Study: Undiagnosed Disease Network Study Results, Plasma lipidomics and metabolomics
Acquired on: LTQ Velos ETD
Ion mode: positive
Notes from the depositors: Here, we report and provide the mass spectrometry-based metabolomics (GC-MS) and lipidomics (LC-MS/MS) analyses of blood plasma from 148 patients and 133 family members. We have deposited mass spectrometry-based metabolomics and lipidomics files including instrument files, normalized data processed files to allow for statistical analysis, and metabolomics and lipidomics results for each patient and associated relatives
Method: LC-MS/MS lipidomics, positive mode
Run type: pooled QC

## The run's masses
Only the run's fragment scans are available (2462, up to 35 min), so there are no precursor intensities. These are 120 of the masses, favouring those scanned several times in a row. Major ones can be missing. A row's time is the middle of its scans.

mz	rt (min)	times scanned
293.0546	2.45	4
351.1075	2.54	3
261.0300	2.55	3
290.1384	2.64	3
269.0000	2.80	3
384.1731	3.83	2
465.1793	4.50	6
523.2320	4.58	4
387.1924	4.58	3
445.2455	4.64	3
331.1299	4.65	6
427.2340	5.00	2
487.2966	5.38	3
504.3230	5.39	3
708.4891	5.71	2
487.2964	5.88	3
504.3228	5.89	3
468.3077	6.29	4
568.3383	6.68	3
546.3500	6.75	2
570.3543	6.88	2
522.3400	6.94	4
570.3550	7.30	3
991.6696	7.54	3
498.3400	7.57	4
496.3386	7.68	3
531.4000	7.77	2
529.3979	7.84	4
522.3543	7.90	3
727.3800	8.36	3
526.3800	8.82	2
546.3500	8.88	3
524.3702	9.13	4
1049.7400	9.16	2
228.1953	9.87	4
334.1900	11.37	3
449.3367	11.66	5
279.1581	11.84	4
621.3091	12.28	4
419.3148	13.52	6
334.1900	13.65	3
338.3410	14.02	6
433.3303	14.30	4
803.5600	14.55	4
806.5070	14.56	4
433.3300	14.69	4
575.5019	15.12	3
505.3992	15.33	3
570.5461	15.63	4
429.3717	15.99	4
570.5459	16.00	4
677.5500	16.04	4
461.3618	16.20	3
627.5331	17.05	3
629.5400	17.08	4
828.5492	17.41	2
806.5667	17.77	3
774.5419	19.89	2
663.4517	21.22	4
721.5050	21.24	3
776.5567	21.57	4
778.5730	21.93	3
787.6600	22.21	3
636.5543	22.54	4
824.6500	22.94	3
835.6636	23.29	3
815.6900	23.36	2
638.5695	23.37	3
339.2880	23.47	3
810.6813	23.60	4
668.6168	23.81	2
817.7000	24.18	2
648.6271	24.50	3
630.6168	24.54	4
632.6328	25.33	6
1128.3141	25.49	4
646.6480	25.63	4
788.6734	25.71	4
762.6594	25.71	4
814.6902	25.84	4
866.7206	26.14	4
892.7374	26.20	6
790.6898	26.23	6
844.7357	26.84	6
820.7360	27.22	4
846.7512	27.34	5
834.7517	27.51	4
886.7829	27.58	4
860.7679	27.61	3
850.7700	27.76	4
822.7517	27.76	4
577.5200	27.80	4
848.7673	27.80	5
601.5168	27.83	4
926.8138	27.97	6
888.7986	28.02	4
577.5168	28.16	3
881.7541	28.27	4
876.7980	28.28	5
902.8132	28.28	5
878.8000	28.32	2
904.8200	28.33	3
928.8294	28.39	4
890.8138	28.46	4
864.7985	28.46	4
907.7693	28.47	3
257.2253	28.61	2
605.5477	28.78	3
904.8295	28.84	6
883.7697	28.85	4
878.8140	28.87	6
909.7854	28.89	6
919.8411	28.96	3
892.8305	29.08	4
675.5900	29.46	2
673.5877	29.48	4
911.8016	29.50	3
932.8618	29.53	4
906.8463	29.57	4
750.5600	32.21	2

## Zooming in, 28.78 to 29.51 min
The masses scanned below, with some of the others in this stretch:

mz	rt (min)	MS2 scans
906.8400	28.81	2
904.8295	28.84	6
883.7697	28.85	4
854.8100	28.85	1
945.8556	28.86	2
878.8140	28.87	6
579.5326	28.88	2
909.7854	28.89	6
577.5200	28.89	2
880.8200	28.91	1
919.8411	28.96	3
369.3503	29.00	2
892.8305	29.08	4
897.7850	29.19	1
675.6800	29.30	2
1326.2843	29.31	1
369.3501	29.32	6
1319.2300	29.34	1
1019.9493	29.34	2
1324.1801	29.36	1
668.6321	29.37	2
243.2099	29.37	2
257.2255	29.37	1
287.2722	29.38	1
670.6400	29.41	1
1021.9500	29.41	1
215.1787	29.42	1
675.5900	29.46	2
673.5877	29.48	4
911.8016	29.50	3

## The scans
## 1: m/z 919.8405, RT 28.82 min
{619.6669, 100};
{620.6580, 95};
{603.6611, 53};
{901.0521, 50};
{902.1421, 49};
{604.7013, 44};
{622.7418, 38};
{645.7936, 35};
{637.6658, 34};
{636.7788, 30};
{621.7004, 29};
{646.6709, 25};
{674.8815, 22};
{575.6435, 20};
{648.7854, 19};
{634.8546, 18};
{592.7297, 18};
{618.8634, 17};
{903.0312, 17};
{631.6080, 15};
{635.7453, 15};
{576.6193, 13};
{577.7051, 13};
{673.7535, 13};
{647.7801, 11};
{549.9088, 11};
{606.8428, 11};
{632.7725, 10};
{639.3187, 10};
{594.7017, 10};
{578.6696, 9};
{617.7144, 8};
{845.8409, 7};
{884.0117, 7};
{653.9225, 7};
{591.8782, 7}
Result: Tentative composition C57H111N2O6+. Another ion of the same compound would help confirm this.

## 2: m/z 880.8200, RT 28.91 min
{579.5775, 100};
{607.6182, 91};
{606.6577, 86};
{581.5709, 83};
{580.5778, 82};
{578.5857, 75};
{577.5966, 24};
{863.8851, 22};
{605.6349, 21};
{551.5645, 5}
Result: Tentative composition C55H108NO6+. The selected precursor is its M+2 isotope peak.

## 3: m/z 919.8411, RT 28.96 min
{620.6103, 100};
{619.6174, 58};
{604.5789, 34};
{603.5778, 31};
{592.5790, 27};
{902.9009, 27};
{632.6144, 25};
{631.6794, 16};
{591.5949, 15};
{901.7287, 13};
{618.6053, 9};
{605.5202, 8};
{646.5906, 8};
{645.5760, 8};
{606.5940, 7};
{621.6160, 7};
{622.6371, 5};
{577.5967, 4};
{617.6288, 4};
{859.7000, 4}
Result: Tentative composition C57H111N2O6+. Another ion of the same compound would help confirm this.
Peak assignments: 645.5760: C37H77N2O6+

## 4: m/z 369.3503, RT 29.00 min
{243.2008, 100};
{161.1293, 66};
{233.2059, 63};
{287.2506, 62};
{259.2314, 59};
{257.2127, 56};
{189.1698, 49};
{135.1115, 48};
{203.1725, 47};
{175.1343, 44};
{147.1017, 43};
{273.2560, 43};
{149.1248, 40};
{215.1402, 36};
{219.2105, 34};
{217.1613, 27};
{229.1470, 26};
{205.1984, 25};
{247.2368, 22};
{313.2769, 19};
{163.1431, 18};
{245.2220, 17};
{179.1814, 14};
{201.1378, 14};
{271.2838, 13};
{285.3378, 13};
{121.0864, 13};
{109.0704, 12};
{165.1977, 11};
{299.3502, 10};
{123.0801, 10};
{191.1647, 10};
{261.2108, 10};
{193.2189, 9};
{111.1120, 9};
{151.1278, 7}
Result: Tentative composition C27H45+. A better scan would help confirm this. Some main peaks are unassigned, so the spectrum may be mixed.

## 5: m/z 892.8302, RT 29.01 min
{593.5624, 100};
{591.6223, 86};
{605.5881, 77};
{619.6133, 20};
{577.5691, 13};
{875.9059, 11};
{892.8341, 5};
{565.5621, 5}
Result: Tentative composition C56H110NO6+. A better scan would help confirm this.

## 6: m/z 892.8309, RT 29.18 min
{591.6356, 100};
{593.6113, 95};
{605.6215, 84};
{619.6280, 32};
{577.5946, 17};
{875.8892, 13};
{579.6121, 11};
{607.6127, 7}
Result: Tentative composition C56H110NO6+. A better scan would help confirm this.
Peak assignments: 605.6215: C41H81O2+

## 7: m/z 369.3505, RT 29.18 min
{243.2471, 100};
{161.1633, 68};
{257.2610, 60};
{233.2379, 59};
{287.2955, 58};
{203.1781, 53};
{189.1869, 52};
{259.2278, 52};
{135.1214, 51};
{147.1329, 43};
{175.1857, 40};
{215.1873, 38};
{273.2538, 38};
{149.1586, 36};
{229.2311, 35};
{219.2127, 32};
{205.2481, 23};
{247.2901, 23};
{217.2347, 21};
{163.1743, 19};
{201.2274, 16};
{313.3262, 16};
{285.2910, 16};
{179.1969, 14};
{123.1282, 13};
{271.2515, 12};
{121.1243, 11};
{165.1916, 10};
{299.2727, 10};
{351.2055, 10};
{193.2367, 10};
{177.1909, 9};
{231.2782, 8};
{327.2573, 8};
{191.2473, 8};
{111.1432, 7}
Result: Tentative composition C27H45+. A better scan would help confirm this. Some main peaks are unassigned, so the spectrum may be mixed.

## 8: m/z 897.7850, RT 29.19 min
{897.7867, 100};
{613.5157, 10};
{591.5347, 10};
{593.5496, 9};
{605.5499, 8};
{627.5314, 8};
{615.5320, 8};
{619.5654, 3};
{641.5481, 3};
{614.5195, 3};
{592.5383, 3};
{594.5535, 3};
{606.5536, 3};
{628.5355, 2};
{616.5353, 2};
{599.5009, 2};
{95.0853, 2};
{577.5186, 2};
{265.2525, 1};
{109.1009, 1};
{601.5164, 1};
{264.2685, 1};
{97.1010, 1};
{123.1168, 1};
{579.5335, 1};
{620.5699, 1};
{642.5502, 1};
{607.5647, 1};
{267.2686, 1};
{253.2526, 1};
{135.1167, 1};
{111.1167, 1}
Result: C56H106NaO6+; most likely C56H106O6 as [M+Na]+. No structure assigned.
Peak assignments: 95.0853: C7H11+; 97.1010: C7H13+; 109.1009: C8H13+; 111.1167: C8H15+; 123.1168: C9H15+; 135.1167: C10H15+; 253.2526: C17H33O+; 265.2525: C18H33O+; 267.2686: C18H35O+; 577.5186: C37H69O4+; 591.5347: C38H71O4+; 593.5496: C38H73O4+; 599.5009: C37H68NaO4+; 605.5499: C39H73O4+; 613.5157: C38H70NaO4+; 619.5654: C40H75O4+; 627.5314: C39H72NaO4+; 641.5481: C40H74NaO4+; 897.7867: precursor

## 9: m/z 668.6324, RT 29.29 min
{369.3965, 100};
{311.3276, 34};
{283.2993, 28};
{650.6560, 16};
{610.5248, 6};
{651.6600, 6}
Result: Tentative composition C45H82NO2+.
Peak assignments: 283.2993: C19H39O+

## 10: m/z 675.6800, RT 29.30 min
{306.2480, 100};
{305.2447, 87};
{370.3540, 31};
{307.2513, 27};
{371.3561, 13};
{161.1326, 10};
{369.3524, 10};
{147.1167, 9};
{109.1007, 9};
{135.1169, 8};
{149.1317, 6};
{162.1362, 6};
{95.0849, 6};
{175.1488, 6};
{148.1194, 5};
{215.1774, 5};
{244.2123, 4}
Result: Low-mass fragments fit 161.1326 C12H17+, 149.1317 C11H17+, 147.1167 C11H15+, 135.1169 C10H15+, 109.1007 C8H13+, 95.0849 C7H11+. No formula scored well. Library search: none.

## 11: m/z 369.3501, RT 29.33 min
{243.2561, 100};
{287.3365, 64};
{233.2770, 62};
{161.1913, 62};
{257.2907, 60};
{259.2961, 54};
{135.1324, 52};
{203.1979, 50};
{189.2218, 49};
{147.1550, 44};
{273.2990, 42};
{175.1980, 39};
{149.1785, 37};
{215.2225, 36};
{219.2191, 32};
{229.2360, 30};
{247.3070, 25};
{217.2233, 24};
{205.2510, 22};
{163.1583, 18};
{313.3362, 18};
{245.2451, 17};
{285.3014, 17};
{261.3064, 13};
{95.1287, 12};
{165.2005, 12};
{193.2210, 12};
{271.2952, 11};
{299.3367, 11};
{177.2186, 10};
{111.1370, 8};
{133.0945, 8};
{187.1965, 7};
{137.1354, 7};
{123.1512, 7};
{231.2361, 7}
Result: The ion is C27H45+. A better scan would help confirm this. Some main peaks are unassigned, so the spectrum may be mixed.

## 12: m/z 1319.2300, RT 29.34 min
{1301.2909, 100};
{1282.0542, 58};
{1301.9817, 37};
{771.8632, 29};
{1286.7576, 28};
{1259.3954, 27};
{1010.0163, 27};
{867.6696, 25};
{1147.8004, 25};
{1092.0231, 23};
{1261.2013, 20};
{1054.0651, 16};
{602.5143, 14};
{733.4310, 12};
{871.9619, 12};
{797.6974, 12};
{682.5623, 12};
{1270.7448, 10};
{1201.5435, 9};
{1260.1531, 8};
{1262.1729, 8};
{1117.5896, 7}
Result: Tentative composition C90H160NO4+. Another ion of the same compound would help confirm this.

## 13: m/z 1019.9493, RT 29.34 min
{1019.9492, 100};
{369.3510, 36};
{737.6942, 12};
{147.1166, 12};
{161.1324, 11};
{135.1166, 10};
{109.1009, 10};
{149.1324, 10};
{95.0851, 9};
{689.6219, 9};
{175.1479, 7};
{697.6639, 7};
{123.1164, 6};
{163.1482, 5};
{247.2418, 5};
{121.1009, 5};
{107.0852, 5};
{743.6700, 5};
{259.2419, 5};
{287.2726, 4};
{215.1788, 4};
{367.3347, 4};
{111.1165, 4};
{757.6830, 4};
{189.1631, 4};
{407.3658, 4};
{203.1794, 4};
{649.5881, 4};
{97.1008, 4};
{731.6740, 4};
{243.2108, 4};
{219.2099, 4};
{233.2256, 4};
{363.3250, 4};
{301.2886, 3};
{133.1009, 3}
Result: C72H123O2+; most likely C72H122O2 as [M+H]+. No structure assigned. A better scan would help confirm this.
Possible structures for C72H122O2 [M+H]+ (probability): 0.25 CC(C)CCCC(C)C1CCC2C3CC=C4CC(CCCCCCCCC=CCCCCCCCC(=O)OC5CCC6(C)C(=CCC7C6CCC6(C)C(C(C)CCCC(C)C)CCC76)C5)CCC4(C)C3CCC12C; 0.75 something else
Peak assignments: 95.0851: C7H11+; 97.1008: C7H13+; 107.0852: C8H11+; 109.1009: C8H13+; 111.1165: C8H15+; 121.1009: C9H13+; 123.1164: C9H15+; 133.1009: C10H13+; 135.1166: C10H15+; 147.1166: C11H15+; 149.1324: C11H17+; 161.1324: C12H17+; 163.1482: C12H19+; 175.1479: C13H19+; 189.1631: C14H21+; 203.1794: C15H23+; 215.1788: C16H23+; 219.2099: C16H27+; 233.2256: C17H29+; 243.2108: C18H27+; 247.2418: C18H31+; 259.2419: C19H31+; 287.2726: C21H35+; 301.2886: C22H37+; 363.3250: C24H43O2+; 367.3347: C27H43+; 369.3510: C27H45+; 407.3658: C30H47+; 649.5881: C45H77O2+; 689.6219: C48H81O2+; 697.6639: C51H85+; 737.6942: C54H89+; 743.6700: C52H87O2+; 757.6830: C53H89O2+; 1019.9492: precursor

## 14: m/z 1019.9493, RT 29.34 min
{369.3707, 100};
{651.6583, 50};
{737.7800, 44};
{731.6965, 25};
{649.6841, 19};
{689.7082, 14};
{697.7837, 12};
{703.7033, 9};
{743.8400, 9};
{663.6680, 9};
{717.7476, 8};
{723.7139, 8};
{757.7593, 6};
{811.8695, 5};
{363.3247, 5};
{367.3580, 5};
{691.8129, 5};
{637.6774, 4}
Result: Tentative composition C72H123O2+. A better scan would help confirm this.

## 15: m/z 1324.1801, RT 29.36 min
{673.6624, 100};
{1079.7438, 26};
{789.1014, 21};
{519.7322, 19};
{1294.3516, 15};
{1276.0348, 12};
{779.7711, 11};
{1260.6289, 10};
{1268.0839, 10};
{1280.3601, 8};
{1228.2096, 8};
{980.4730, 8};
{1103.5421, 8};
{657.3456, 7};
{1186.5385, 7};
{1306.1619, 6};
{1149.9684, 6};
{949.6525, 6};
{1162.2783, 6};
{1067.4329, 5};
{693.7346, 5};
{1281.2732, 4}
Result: Tentative composition C90H156NaO4+. Another ion of the same compound would help confirm this. Some main peaks are unassigned, so the spectrum may be mixed.

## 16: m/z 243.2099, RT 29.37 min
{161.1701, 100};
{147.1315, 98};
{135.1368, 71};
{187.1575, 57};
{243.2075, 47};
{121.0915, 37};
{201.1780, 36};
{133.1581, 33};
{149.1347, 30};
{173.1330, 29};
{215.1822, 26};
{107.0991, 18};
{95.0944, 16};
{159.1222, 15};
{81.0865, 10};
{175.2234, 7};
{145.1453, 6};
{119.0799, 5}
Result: The ion is C18H27+. A better scan would help confirm this. Some main peaks are unassigned, so the spectrum may be mixed.

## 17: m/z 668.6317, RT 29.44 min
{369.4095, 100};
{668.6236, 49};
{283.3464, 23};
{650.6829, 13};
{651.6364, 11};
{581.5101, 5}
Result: Tentative composition C45H82NO2+.
Peak assignments: 369.4095: C25H53O+

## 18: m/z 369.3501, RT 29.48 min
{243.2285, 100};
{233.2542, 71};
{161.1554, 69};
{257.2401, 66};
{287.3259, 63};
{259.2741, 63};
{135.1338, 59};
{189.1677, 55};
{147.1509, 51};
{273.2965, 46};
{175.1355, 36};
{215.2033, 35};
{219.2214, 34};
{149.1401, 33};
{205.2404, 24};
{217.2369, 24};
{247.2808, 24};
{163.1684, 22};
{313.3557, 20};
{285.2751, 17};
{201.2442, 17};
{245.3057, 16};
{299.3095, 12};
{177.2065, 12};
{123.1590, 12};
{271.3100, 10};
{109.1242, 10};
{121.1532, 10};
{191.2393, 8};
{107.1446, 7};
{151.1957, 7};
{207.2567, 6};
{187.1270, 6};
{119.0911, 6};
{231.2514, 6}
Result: Tentative composition C27H45+. A better scan would help confirm this. Some main peaks are unassigned, so the spectrum may be mixed.

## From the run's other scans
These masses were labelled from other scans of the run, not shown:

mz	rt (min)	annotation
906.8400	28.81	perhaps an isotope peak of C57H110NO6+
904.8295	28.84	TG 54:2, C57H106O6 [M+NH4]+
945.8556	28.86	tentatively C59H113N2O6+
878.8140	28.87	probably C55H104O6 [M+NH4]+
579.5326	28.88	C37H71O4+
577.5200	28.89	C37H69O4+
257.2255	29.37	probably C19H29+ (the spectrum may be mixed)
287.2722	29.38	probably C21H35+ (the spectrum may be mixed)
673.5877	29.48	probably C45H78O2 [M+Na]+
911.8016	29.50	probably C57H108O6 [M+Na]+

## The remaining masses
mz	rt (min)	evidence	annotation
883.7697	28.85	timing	probably [M+Na]+ of the molecule that gives 878.8140 (C55H104O6)
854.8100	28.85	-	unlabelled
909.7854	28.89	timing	probably [M+Na]+ of the molecule that gives 904.8295 (TG 54:2)
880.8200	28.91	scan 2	perhaps an isotope peak of C55H108NO6+
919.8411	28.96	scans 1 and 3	tentatively C57H111N2O6+
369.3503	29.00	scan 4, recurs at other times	tentatively C27H45+ (the spectrum may be mixed) (perhaps background, or a peak's tail)
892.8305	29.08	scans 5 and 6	tentatively C56H110NO6+
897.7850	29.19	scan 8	probably C56H106O6 [M+Na]+
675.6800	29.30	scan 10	unlabelled
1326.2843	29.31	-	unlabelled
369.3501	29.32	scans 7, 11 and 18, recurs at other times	tentatively C27H45+ (the spectrum may be mixed) (perhaps background, or a peak's tail)
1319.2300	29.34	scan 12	tentatively C90H160NO4+
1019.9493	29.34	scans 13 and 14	probably C72H122O2 [M+H]+
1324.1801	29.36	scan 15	tentatively C90H156NaO4+ (the spectrum may be mixed)
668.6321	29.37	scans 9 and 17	tentatively C45H82NO2+
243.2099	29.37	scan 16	probably C18H27+ (the spectrum may be mixed)
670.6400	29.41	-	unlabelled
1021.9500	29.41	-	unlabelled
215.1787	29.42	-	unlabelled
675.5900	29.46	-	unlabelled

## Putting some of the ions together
- At 28.84 min, 2 masses probably come from one molecule, TG 54:2 (C57H106O6): 904.8295 [M+NH4]+ and 909.7854 [M+Na]+.
- At 28.87 min, 2 masses probably come from one molecule, C55H104O6: 878.8140 [M+NH4]+ and 883.7697 [M+Na]+.